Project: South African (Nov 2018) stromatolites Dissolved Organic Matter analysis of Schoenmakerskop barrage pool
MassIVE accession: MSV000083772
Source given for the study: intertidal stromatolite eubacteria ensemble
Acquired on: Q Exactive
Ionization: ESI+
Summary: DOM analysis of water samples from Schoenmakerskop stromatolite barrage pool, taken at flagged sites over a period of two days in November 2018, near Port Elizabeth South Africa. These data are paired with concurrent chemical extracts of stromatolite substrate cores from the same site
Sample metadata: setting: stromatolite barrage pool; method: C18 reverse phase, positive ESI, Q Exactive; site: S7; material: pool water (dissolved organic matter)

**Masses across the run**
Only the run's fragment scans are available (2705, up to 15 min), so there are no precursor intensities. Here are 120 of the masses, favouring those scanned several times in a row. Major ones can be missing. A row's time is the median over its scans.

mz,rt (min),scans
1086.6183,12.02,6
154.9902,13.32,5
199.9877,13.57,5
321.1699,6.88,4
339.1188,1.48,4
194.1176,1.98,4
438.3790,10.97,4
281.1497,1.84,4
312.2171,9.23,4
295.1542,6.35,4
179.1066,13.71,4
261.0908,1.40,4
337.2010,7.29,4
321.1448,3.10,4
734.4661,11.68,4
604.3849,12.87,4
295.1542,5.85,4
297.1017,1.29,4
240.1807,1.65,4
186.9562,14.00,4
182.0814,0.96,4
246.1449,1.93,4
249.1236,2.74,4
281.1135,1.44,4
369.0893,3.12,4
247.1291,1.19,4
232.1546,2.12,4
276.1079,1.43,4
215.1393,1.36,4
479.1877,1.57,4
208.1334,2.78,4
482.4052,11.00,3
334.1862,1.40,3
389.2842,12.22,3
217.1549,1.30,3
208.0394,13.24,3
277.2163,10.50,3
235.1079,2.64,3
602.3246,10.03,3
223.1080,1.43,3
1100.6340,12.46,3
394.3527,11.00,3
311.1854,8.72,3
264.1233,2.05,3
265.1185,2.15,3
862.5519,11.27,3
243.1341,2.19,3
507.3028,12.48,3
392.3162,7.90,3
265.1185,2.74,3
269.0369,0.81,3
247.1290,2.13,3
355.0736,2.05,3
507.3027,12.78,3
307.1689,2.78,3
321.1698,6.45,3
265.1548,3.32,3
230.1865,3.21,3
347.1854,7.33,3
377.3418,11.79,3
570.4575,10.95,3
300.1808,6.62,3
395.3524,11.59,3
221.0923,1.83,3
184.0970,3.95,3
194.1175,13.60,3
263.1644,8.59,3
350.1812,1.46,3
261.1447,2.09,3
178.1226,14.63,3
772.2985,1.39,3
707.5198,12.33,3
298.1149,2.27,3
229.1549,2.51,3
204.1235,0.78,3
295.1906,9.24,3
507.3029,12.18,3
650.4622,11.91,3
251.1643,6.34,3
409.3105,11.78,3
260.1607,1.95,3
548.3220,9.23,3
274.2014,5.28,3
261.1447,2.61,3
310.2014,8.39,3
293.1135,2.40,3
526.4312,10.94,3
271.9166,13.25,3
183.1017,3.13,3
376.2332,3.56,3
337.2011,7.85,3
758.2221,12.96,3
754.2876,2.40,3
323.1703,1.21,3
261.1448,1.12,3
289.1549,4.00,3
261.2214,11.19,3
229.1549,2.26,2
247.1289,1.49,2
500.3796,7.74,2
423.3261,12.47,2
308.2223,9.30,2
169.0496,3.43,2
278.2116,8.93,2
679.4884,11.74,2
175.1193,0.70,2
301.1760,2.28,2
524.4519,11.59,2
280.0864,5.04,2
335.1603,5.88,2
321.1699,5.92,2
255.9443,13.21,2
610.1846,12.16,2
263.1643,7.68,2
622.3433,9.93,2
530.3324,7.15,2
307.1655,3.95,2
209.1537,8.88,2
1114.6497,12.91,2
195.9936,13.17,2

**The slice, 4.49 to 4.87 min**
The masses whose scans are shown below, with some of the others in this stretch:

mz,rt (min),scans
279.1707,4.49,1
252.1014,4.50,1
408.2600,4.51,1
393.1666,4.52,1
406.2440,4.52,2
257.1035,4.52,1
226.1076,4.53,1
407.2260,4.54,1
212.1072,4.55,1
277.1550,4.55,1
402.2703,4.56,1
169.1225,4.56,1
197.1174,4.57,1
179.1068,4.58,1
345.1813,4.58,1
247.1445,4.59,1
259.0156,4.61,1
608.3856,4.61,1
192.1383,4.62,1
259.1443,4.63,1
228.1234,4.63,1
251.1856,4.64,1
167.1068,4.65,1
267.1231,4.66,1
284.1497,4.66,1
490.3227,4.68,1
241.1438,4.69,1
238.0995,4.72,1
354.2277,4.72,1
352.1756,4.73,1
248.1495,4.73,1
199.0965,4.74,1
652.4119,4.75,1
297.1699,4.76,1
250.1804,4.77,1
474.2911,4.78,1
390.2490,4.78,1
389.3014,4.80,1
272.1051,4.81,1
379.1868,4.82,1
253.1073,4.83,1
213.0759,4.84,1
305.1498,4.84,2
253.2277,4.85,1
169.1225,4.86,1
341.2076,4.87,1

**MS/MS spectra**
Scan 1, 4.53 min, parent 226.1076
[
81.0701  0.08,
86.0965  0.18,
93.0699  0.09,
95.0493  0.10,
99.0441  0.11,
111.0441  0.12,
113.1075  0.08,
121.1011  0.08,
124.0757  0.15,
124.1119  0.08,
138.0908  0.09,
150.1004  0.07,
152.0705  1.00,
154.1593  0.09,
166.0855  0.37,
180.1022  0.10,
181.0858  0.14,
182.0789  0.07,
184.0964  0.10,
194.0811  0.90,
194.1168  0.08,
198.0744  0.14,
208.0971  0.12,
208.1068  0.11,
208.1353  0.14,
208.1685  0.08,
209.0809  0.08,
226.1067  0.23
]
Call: Likely formula C11H15NO4 ([M+H]+, ion C11H16NO4+).
Peaks:
- 81.0701 = C6H9+
- 86.0965 = C5H12N+
- 93.0699 = C7H9+
- 95.0493 = C6H7O+
- 99.0441 = C5H7O2+
- 111.0441 = C6H7O2+
- 124.0757 = C7H10NO+
- 124.1119 = C8H14N+
- 138.0908 = C8H12NO+ (C3H4O3 lost)
- 152.0705 = C8H10NO2+ (C3H6O2 lost)
- 166.0855 = C9H12NO2+ (C2H4O2 lost)
- 180.1022 = C10H14NO2+ (CH2O2 lost)
- 181.0858 = C10H13O3+ (CH3NO lost)
- 184.0964 = C9H14NO3+ (C2H2O lost)
- 194.0811 = C10H12NO3+ (CH4O lost)
- 208.0971 = C11H14NO3+ (H2O lost)
- 209.0809 = C11H13O4+ (NH3 lost)
- 226.1067 = precursor

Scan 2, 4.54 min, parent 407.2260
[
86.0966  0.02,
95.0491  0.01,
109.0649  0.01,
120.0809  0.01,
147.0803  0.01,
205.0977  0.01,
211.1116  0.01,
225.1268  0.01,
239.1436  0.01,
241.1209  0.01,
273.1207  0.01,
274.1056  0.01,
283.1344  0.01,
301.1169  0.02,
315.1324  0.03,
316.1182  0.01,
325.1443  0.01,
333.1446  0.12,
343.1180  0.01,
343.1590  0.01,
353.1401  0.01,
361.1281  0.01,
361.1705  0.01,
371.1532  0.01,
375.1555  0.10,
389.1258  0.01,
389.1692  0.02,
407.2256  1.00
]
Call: By mass alone: 120.0809 C8H10N+, 109.0649 C7H9O+, 95.0491 C6H7O+, 86.0966 C5H12N+. No formula scored well. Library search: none.

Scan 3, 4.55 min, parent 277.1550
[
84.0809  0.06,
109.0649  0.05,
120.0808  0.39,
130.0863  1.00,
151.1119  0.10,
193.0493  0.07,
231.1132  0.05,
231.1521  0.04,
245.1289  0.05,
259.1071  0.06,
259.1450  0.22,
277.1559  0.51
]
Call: Likely formula C15H20N2O3 ([M+H]+, ion C15H21N2O3+).
Peaks:
- 84.0809 = C5H10N+
- 109.0649 = C7H9O+
- 120.0808 = C8H10N+
- 130.0863 = C6H12NO2+
- 151.1119 = C10H15O+
- 231.1132 = C13H15N2O2+ (C2H6O lost)
- 245.1289 = C14H17N2O2+ (CH4O lost)
- 259.1450 = C15H19N2O2+ (H2O lost)
- 277.1559 = precursor

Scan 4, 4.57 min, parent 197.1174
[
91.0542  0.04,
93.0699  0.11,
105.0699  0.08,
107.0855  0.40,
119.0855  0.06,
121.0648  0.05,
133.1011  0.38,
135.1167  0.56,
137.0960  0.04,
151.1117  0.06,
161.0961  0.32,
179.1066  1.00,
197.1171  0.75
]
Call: [M+H]+, C11H16O3, CC1(C)CC(O)CC2(C)OC(=O)C=C12, Loliolide [level 2].
Peaks:
- 91.0542 = C7H7+
- 93.0699 = C7H9+
- 105.0699 = C8H9+ (C3H8O3 lost)
- 107.0855 = C8H11+ (C3H6O3 lost)
- 119.0855 = C9H11+ (C2H6O3 lost)
- 121.0648 = C8H9O+ (C3H8O2 lost)
- 135.1167 = C10H15+ (CH2O3 lost)
- 137.0960 = C9H13O+ (C2H4O2 lost)
- 151.1117 = C10H15O+ (CH2O2 lost)
- 161.0961 = C11H13O+ (2 H2O lost)
- 179.1066 = C11H15O2+ (H2O lost)
- 197.1171 = precursor

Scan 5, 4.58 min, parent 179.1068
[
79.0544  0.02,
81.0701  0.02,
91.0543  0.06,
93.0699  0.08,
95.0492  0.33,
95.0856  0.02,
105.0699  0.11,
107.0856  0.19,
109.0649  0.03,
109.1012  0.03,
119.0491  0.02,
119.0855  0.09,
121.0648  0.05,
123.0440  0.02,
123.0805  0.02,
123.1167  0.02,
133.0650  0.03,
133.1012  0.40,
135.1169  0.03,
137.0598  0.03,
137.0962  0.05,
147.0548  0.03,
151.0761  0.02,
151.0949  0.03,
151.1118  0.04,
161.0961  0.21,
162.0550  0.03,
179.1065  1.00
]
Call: Composition C11H15O2+; not identified further.
Peaks:
- 79.0544 = C6H7+
- 81.0701 = C6H9+ (C5H6O2 lost)
- 91.0543 = C7H7+ (C4H8O2 lost)
- 93.0699 = C7H9+ (C4H6O2 lost)
- 95.0492 = C6H7O+ (C5H8O lost)
- 95.0856 = C7H11+ (C4H4O2 lost)
- 105.0699 = C8H9+ (C3H6O2 lost)
- 107.0856 = C8H11+ (C3H4O2 lost)
- 109.0649 = C7H9O+ (C4H6O lost)
- 109.1012 = C8H13+ (C3H2O2 lost)
- 119.0491 = C8H7O+ (C3H8O lost)
- 119.0855 = C9H11+ (C2H4O2 lost)
- 121.0648 = C8H9O+ (C3H6O lost)
- 123.0440 = C7H7O2+ (C4H8 lost)
- 123.1167 = C9H15+ (C2O2 lost)
- 133.0650 = C9H9O+ (C2H6O lost)
- 135.1169 = C10H15+ (CO2 lost)
- 137.0598 = C8H9O2+ (C3H6 lost)
- 137.0962 = C9H13O+ (C2H2O lost)
- 151.0761 = C9H11O2+ (C2H4 lost)
- 151.1118 = C10H15O+ (CO lost)
- 161.0961 = C11H13O+ (H2O lost)
- 179.1065 = precursor

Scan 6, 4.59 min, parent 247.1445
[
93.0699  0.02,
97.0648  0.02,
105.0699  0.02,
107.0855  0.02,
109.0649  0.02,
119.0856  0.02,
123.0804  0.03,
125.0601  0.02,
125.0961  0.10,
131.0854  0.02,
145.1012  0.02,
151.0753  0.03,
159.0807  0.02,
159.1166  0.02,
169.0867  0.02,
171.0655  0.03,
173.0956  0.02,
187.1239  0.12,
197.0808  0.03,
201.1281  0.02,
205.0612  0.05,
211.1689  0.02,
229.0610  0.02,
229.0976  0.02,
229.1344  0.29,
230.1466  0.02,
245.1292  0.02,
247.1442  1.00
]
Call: Best ion formula, uncertain: C14H19N2O2+.
Peaks:
- 93.0699 = C7H9+
- 97.0648 = C6H9O+
- 105.0699 = C8H9+
- 107.0855 = C8H11+
- 109.0649 = C7H9O+
- 119.0856 = C9H11+
- 125.0601 = C7H9O2+
- 125.0961 = C8H13O+
- 131.0854 = C10H11+
- 151.0753 = C9H11O2+ (C5H8N2 lost)
- 159.0807 = C11H11O+ (C3H8N2O lost)
- 159.1166 = C12H15+ (C2H4N2O2 lost)
- 173.0956 = C12H13O+ (C2H6N2O lost)
- 187.1239 = C12H15N2+ (C2H4O2 lost)
- 229.1344 = C14H17N2O+ (H2O lost)
- 247.1442 = precursor

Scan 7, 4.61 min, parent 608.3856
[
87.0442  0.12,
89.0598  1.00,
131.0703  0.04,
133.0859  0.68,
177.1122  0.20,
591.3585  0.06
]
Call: C26H54O14, [M+NH4]+: HO-PEG13-OH or an isomer (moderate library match). OCCOCCOCCOCCOCCOCCOCCOCCOCCOCCOCCOCCOCCO.
Peaks:
- 87.0442 = C4H7O2+
- 89.0598 = C4H9O2+
- 177.1122 = C8H17O4+

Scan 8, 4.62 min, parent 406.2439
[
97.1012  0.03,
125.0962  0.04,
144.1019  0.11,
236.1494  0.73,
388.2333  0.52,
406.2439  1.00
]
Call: Likely formula C19H35NO8 ([M+H]+, ion C19H36NO8+). Class: Fatty Acyls.
Peaks:
- 97.1012 = C7H13+
- 125.0962 = C8H13O+
- 144.1019 = C7H14NO2+
- 236.1494 = C10H22NO5+
- 388.2333 = C19H34NO7+ (H2O lost)
- 406.2439 = precursor

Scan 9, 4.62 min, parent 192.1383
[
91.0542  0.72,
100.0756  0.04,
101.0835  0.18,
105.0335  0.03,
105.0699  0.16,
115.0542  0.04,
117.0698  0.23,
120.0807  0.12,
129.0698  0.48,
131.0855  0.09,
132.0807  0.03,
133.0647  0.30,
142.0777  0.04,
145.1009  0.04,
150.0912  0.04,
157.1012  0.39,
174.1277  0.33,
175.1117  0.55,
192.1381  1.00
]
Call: Composition C12H18NO+; not identified further.
Peaks:
- 91.0542 = C7H7+
- 100.0756 = C5H10NO+ (C7H8 lost)
- 105.0335 = C7H5O+ (C5H13N lost)
- 105.0699 = C8H9+ (C4H9NO lost)
- 115.0542 = C9H7+
- 117.0698 = C9H9+ (C3H9NO lost)
- 120.0807 = C8H10N+ (C4H8O lost)
- 129.0698 = C10H9+
- 131.0855 = C10H11+ (C2H7NO lost)
- 132.0807 = C9H10N+ (C3H8O lost)
- 133.0647 = C9H9O+ (C3H9N lost)
- 150.0912 = C9H12NO+ (C3H6 lost)
- 157.1012 = C12H13+ (H2O + NH3 lost)
- 174.1277 = C12H16N+ (H2O lost)
- 175.1117 = C12H15O+ (NH3 lost)
- 192.1381 = precursor

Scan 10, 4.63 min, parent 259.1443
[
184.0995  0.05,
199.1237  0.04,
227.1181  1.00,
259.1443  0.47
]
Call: Likely formula C15H18N2O2 ([M+H]+, ion C15H19N2O2+).
Peaks:
- 199.1237 = C13H15N2+ (C2H4O2 lost)
- 227.1181 = C14H15N2O+ (CH4O lost)
- 259.1443 = precursor

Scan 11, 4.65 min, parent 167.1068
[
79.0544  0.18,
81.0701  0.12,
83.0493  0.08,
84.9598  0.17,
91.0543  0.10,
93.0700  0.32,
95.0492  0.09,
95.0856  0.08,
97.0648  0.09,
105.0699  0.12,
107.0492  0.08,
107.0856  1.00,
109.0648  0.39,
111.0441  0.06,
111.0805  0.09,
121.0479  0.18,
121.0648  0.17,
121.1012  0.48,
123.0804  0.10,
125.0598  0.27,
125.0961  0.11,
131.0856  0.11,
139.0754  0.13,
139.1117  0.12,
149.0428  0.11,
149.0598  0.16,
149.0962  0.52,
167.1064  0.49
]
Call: Composition C10H15O2+; not identified further.
Peaks:
- 79.0544 = C6H7+ (C4H8O2 lost)
- 81.0701 = C6H9+ (C4H6O2 lost)
- 83.0493 = C5H7O+ (C5H8O lost)
- 91.0543 = C7H7+ (C3H8O2 lost)
- 93.0700 = C7H9+ (C3H6O2 lost)
- 95.0492 = C6H7O+ (C4H8O lost)
- 95.0856 = C7H11+ (C3H4O2 lost)
- 97.0648 = C6H9O+ (C4H6O lost)
- 105.0699 = C8H9+ (C2H6O2 lost)
- 107.0492 = C7H7O+ (C3H8O lost)
- 107.0856 = C8H11+ (C2H4O2 lost)
- 109.0648 = C7H9O+ (C3H6O lost)
- 111.0441 = C6H7O2+ (C4H8 lost)
- 111.0805 = C7H11O+ (C3H4O lost)
- 121.0648 = C8H9O+ (C2H6O lost)
- 125.0598 = C7H9O2+ (C3H6 lost)
- 125.0961 = C8H13O+ (C2H2O lost)
- 131.0856 = C10H11+ (2 H2O lost)
- 139.0754 = C8H11O2+ (C2H4 lost)
- 139.1117 = C9H15O+ (CO lost)
- 149.0962 = C10H13O+ (H2O lost)
- 167.1064 = precursor

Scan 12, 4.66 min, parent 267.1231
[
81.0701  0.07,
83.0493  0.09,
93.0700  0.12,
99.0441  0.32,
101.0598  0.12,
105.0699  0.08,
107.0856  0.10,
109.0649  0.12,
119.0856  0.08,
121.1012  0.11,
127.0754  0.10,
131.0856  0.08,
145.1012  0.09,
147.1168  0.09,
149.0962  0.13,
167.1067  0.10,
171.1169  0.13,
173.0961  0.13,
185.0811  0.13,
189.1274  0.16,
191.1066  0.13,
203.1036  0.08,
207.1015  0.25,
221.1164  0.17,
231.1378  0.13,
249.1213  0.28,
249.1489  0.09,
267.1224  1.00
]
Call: Composition C14H19O5+; not identified further.
Peaks:
- 81.0701 = C6H9+
- 83.0493 = C5H7O+
- 93.0700 = C7H9+
- 99.0441 = C5H7O2+
- 101.0598 = C5H9O2+
- 105.0699 = C8H9+
- 107.0856 = C8H11+
- 109.0649 = C7H9O+
- 119.0856 = C9H11+
- 127.0754 = C7H11O2+
- 131.0856 = C10H11+
- 147.1168 = C11H15+
- 149.0962 = C10H13O+
- 167.1067 = C10H15O2+
- 171.1169 = C13H15+ (CH4O5 lost)
- 173.0961 = C12H13O+ (C2H6O4 lost)
- 185.0811 = C9H13O4+ (C5H6O lost)
- 189.1274 = C13H17O+ (CH2O4 lost)
- 191.1066 = C12H15O2+ (C2H4O3 lost)
- 207.1015 = C12H15O3+ (C2H4O2 lost)
- 221.1164 = C13H17O3+ (CH2O2 lost)
- 267.1224 = precursor

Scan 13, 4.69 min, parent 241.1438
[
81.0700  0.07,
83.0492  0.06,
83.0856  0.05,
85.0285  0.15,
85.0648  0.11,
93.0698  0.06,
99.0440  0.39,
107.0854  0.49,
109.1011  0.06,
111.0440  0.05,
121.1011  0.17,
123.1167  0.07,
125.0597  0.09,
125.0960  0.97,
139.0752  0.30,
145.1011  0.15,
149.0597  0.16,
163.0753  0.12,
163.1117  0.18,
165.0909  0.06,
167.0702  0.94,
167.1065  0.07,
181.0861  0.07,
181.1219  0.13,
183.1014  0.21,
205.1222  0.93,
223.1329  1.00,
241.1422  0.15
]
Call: Likely formula C13H20O4 ([M+H]+, ion C13H21O4+).
Peaks:
- 81.0700 = C6H9+
- 83.0492 = C5H7O+
- 83.0856 = C6H11+
- 85.0285 = C4H5O2+
- 85.0648 = C5H9O+
- 93.0698 = C7H9+
- 99.0440 = C5H7O2+
- 107.0854 = C8H11+
- 109.1011 = C8H13+
- 111.0440 = C6H7O2+
- 123.1167 = C9H15+
- 125.0597 = C7H9O2+
- 125.0960 = C8H13O+
- 139.0752 = C8H11O2+
- 163.0753 = C10H11O2+
- 163.1117 = C11H15O+ (C2H6O3 lost)
- 165.0909 = C10H13O2+ (C3H8O2 lost)
- 167.0702 = C9H11O3+ (C4H10O lost)
- 167.1065 = C10H15O2+ (C3H6O2 lost)
- 181.0861 = C10H13O3+ (C3H8O lost)
- 181.1219 = C11H17O2+ (C2H4O2 lost)
- 183.1014 = C10H15O3+ (C3H6O lost)
- 205.1222 = C13H17O2+ (2 H2O lost)
- 223.1329 = C13H19O3+ (H2O lost)
- 241.1422 = precursor

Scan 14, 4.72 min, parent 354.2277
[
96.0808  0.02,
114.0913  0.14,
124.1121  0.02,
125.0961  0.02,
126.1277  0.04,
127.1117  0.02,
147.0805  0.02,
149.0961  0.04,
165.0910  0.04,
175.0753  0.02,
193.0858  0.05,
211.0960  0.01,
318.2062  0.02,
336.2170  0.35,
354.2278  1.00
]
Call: Likely formula C19H31NO5 ([M+H]+, ion C19H32NO5+).
Peaks:
- 96.0808 = C6H10N+
- 114.0913 = C6H12NO+
- 124.1121 = C8H14N+
- 125.0961 = C8H13O+
- 126.1277 = C8H16N+
- 127.1117 = C8H15O+
- 147.0805 = C10H11O+
- 149.0961 = C10H13O+
- 165.0910 = C10H13O2+
- 175.0753 = C11H11O2+
- 193.0858 = C11H13O3+
- 211.0960 = C11H15O4+
- 318.2062 = C19H28NO3+ (2 H2O lost)
- 336.2170 = C19H30NO4+ (H2O lost)
- 354.2278 = precursor

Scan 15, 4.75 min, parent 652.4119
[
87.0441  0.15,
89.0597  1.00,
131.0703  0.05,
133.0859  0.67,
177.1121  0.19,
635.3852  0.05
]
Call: C28H58O15, [M+NH4]+: HO-PEG14-OH or an isomer (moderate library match). OCCOCCOCCOCCOCCOCCOCCOCCOCCOCCOCCOCCOCCOCCO.
Peaks:
- 87.0441 = C4H7O2+
- 89.0597 = C4H9O2+
- 131.0703 = C6H11O3+
- 177.1121 = C8H17O4+
- 635.3852 = C28H59O15+ (NH3 lost)

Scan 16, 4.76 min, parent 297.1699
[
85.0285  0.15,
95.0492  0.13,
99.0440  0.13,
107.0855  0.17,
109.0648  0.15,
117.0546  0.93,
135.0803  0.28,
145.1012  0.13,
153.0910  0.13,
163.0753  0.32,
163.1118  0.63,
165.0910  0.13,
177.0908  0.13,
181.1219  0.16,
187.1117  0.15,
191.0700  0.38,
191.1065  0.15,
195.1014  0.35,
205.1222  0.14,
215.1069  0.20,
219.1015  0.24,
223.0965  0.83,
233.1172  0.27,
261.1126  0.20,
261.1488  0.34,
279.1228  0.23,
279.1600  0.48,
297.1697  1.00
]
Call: Composition C16H25O5+; not identified further.
Peaks:
- 85.0285 = C4H5O2+
- 95.0492 = C6H7O+
- 99.0440 = C5H7O2+
- 107.0855 = C8H11+
- 109.0648 = C7H9O+
- 117.0546 = C5H9O3+
- 135.0803 = C9H11O+
- 153.0910 = C9H13O2+
- 163.0753 = C10H11O2+
- 163.1118 = C11H15O+
- 165.0910 = C10H13O2+
- 177.0908 = C11H13O2+
- 181.1219 = C11H17O2+
- 187.1117 = C13H15O+
- 191.1065 = C12H15O2+
- 195.1014 = C11H15O3+
- 205.1222 = C13H17O2+ (C3H8O3 lost)
- 215.1069 = C14H15O2+
- 219.1015 = C13H15O3+
- 223.0965 = C12H15O4+ (C4H10O lost)
- 233.1172 = C14H17O3+
- 261.1488 = C16H21O3+ (2 H2O lost)
- 297.1697 = precursor

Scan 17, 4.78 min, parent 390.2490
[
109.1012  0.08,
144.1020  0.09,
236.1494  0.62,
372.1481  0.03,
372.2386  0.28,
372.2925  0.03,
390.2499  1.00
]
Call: Best ion formula, uncertain: C19H36NO7+.
Peaks:
- 109.1012 = C8H13+
- 144.1020 = C7H14NO2+
- 236.1494 = C10H22NO5+
- 372.2386 = C19H34NO6+ (H2O lost)
- 390.2499 = precursor

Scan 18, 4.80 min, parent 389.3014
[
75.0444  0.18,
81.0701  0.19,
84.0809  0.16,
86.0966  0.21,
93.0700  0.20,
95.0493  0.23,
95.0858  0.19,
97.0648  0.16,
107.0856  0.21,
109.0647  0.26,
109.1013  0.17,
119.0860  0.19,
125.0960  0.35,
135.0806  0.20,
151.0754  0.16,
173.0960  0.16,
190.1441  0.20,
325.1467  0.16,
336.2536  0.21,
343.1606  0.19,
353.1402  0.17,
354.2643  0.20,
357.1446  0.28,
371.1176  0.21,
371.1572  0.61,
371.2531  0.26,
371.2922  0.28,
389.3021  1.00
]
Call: Likely formula C20H40N2O5 ([M+H]+, ion C20H41N2O5+). This scan alone may not settle the call.
Peaks:
- 75.0444 = C3H7O2+
- 81.0701 = C6H9+
- 84.0809 = C5H10N+
- 86.0966 = C5H12N+
- 93.0700 = C7H9+
- 95.0493 = C6H7O+
- 95.0858 = C7H11+
- 97.0648 = C6H9O+
- 107.0856 = C8H11+
- 109.0647 = C7H9O+
- 109.1013 = C8H13+
- 119.0860 = C9H11+
- 125.0960 = C8H13O+
- 135.0806 = C9H11O+
- 151.0754 = C9H11O2+
- 173.0960 = C12H13O+
- 190.1441 = C9H20NO3+
- 336.2536 = C20H34NO3+ (2 H2O + NH3 lost)
- 354.2643 = C20H36NO4+ (H2O + NH3 lost)
- 389.3021 = precursor

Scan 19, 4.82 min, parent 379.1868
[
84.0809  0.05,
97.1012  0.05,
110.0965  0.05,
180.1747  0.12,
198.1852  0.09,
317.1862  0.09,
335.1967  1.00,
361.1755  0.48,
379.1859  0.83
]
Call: Best ion formula, uncertain: C19H27N2O6+.
Peaks:
- 84.0809 = C5H10N+
- 97.1012 = C7H13+
- 110.0965 = C7H12N+
- 180.1747 = C12H22N+
- 317.1862 = C18H25N2O3+ (CH2O3 lost)
- 335.1967 = C18H27N2O4+ (CO2 lost)
- 361.1755 = C19H25N2O5+ (H2O lost)
- 379.1859 = precursor

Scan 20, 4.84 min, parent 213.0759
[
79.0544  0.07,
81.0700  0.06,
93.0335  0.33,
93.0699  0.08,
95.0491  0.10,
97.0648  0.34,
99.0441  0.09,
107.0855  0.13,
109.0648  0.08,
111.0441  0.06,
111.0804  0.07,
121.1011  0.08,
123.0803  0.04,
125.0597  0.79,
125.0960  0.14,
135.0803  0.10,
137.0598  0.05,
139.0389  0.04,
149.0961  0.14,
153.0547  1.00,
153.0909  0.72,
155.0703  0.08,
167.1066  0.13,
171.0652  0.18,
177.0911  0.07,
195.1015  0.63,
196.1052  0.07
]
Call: Composition C10H13O5+; not identified further.
Peaks:
- 79.0544 = C6H7+
- 81.0700 = C6H9+
- 93.0335 = C6H5O+
- 93.0699 = C7H9+
- 95.0491 = C6H7O+
- 97.0648 = C6H9O+
- 99.0441 = C5H7O2+
- 107.0855 = C8H11+
- 109.0648 = C7H9O+
- 111.0441 = C6H7O2+
- 111.0804 = C7H11O+
- 125.0597 = C7H9O2+ (C3H4O3 lost)
- 125.0960 = C8H13O+ (C2O4 lost)
- 135.0803 = C9H11O+ (CH2O4 lost)
- 137.0598 = C8H9O2+ (C2H4O3 lost)
- 139.0389 = C7H7O3+ (C3H6O2 lost)
- 153.0547 = C8H9O3+ (C2H4O2 lost)
- 155.0703 = C8H11O3+ (C2H2O2 lost)
- 171.0652 = C8H11O4+ (C2H2O lost)

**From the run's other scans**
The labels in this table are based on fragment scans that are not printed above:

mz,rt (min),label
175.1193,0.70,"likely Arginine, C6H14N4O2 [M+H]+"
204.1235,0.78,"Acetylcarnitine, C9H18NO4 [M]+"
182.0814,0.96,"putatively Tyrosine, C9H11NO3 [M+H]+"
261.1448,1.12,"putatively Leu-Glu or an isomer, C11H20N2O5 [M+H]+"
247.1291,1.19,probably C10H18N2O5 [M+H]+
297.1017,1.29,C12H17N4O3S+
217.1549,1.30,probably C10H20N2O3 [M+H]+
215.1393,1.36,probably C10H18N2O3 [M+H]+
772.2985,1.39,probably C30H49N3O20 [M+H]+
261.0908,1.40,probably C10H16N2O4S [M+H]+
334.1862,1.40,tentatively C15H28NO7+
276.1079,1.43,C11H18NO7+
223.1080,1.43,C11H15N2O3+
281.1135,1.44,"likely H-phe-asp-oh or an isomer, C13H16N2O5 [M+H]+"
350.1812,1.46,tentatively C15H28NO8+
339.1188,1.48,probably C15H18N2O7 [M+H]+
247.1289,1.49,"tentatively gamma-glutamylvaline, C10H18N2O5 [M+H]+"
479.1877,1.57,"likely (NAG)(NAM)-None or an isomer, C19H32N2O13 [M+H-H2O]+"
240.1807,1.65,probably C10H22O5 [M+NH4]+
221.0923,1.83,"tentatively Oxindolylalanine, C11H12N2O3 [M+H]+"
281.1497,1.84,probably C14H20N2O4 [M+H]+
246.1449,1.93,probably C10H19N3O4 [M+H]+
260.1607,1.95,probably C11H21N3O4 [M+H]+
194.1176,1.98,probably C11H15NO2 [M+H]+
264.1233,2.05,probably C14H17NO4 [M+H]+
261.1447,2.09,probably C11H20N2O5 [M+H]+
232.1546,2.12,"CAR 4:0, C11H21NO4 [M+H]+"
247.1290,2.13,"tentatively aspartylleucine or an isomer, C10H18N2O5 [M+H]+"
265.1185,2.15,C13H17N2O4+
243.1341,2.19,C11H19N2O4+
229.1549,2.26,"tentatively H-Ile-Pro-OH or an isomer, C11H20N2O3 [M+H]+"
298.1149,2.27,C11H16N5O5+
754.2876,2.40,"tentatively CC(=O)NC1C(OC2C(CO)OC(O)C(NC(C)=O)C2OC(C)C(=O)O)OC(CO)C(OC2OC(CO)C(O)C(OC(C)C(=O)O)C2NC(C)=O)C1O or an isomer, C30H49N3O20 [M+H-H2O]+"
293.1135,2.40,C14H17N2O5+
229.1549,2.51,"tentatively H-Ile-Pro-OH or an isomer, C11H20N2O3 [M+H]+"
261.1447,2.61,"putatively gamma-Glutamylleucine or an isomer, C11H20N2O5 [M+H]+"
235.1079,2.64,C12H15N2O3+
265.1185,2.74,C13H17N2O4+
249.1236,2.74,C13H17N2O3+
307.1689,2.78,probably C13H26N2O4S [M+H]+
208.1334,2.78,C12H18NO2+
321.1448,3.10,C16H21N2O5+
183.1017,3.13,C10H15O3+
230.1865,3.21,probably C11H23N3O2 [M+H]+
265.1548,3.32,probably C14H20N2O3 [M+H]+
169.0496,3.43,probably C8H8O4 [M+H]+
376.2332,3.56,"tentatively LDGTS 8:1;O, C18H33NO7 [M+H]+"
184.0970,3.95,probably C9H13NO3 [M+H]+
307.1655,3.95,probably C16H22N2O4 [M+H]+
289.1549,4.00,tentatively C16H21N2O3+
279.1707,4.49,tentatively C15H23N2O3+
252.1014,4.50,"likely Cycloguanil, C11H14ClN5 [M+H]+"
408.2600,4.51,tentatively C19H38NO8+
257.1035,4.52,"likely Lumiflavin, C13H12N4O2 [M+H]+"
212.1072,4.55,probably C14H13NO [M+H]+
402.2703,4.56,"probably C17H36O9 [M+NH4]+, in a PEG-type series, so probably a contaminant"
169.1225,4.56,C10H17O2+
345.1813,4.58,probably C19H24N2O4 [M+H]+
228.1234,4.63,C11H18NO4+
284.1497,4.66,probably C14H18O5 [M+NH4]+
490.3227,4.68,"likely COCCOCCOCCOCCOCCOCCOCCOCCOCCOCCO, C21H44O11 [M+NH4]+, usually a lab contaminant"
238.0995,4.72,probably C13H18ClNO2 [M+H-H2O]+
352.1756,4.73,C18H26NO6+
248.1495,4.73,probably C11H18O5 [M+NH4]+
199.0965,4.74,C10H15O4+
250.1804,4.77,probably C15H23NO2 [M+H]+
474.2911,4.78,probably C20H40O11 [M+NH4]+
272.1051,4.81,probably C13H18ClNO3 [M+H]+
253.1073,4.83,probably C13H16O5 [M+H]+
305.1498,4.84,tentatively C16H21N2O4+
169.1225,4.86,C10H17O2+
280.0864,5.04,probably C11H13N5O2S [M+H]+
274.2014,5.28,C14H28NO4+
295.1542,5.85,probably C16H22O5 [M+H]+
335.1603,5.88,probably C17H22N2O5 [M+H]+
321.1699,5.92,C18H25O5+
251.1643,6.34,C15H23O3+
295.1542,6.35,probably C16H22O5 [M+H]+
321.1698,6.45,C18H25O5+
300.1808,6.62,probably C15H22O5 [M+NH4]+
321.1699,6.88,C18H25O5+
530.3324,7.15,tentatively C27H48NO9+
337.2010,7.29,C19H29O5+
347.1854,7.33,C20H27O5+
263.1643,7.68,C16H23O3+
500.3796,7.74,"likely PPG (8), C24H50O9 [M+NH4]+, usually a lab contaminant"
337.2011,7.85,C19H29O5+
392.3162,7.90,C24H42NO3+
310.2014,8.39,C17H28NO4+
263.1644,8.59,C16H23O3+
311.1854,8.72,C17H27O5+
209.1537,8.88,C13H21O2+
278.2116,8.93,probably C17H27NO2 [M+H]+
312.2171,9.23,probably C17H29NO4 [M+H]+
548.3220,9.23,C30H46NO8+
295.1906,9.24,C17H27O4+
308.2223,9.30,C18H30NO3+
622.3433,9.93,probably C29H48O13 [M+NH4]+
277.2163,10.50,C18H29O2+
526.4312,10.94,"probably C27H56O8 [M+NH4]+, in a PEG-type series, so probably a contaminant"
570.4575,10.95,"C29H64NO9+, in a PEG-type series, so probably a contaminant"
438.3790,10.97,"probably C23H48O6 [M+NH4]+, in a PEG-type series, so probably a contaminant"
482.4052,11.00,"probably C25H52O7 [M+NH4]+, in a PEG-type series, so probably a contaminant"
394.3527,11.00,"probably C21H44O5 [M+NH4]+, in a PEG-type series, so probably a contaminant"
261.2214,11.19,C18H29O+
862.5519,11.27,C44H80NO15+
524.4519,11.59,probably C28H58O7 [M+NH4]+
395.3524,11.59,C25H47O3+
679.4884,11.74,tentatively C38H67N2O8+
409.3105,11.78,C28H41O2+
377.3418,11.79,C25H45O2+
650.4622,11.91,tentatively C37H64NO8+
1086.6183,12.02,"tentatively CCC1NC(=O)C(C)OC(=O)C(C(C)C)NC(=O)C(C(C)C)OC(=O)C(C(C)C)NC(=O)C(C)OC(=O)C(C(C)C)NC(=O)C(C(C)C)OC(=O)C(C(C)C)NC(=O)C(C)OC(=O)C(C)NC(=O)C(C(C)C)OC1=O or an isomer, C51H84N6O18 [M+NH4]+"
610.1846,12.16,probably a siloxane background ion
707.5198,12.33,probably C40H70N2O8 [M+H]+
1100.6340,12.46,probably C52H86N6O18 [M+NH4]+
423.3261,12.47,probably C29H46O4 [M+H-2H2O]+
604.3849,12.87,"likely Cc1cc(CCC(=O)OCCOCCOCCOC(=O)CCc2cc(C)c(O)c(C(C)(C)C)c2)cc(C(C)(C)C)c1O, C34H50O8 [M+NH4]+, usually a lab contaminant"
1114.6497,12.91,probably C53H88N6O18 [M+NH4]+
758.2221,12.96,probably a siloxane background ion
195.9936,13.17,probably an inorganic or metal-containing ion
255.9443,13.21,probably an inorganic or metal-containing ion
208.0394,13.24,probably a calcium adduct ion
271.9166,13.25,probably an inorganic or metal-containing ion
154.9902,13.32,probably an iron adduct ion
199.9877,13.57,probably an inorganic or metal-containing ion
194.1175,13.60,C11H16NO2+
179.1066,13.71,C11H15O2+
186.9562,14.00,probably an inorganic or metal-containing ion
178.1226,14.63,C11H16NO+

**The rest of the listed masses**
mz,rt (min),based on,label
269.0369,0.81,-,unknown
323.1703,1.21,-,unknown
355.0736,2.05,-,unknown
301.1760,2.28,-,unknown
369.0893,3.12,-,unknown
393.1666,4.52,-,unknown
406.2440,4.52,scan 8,probably C19H35NO8 [M+H]+
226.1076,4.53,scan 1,probably C11H15NO4 [M+H]+
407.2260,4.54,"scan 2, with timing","probably [M+Na]+ of the molecule that gives 402.2703 (C17H36O9), in a PEG-type series, so probably a contaminant"
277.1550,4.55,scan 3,probably C15H20N2O3 [M+H]+
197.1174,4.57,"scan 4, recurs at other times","putatively Loliolide, C11H16O3 [M+H]+ (perhaps background, or a peak's tail)"
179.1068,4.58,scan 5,C11H15O2+
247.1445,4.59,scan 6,tentatively C14H19N2O2+
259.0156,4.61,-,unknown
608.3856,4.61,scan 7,"tentatively HO-PEG13-OH or an isomer, C26H54O14 [M+NH4]+, usually a lab contaminant"
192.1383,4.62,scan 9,C12H18NO+
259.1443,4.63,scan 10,probably C15H18N2O2 [M+H]+
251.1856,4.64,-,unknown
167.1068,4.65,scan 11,C10H15O2+
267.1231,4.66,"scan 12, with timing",probably [M+H]+ of the molecule that gives 284.1497 (C14H18O5)
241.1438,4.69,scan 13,probably C13H20O4 [M+H]+
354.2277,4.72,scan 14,probably C19H31NO5 [M+H]+
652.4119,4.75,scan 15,"tentatively HO-PEG14-OH or an isomer, C28H58O15 [M+NH4]+, usually a lab contaminant"
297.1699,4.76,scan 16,C16H25O5+
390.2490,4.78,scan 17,tentatively C19H36NO7+
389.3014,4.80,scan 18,probably C20H40N2O5 [M+H]+
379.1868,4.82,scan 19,tentatively C19H27N2O6+
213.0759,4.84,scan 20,C10H13O5+
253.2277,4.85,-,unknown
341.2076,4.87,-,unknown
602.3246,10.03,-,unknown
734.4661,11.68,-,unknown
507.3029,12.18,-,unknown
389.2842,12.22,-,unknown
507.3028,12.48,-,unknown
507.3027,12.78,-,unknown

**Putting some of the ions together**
- At 4.56 min, 2 masses probably come from one molecule, C17H36O9, in a PEG-type series, so probably a contaminant: 402.2703 [M+NH4]+ and 407.2260 [M+Na]+.
- At 4.66 min, 2 masses probably come from one molecule, C14H18O5: 284.1497 [M+NH4]+ and 267.1231 [M+H]+.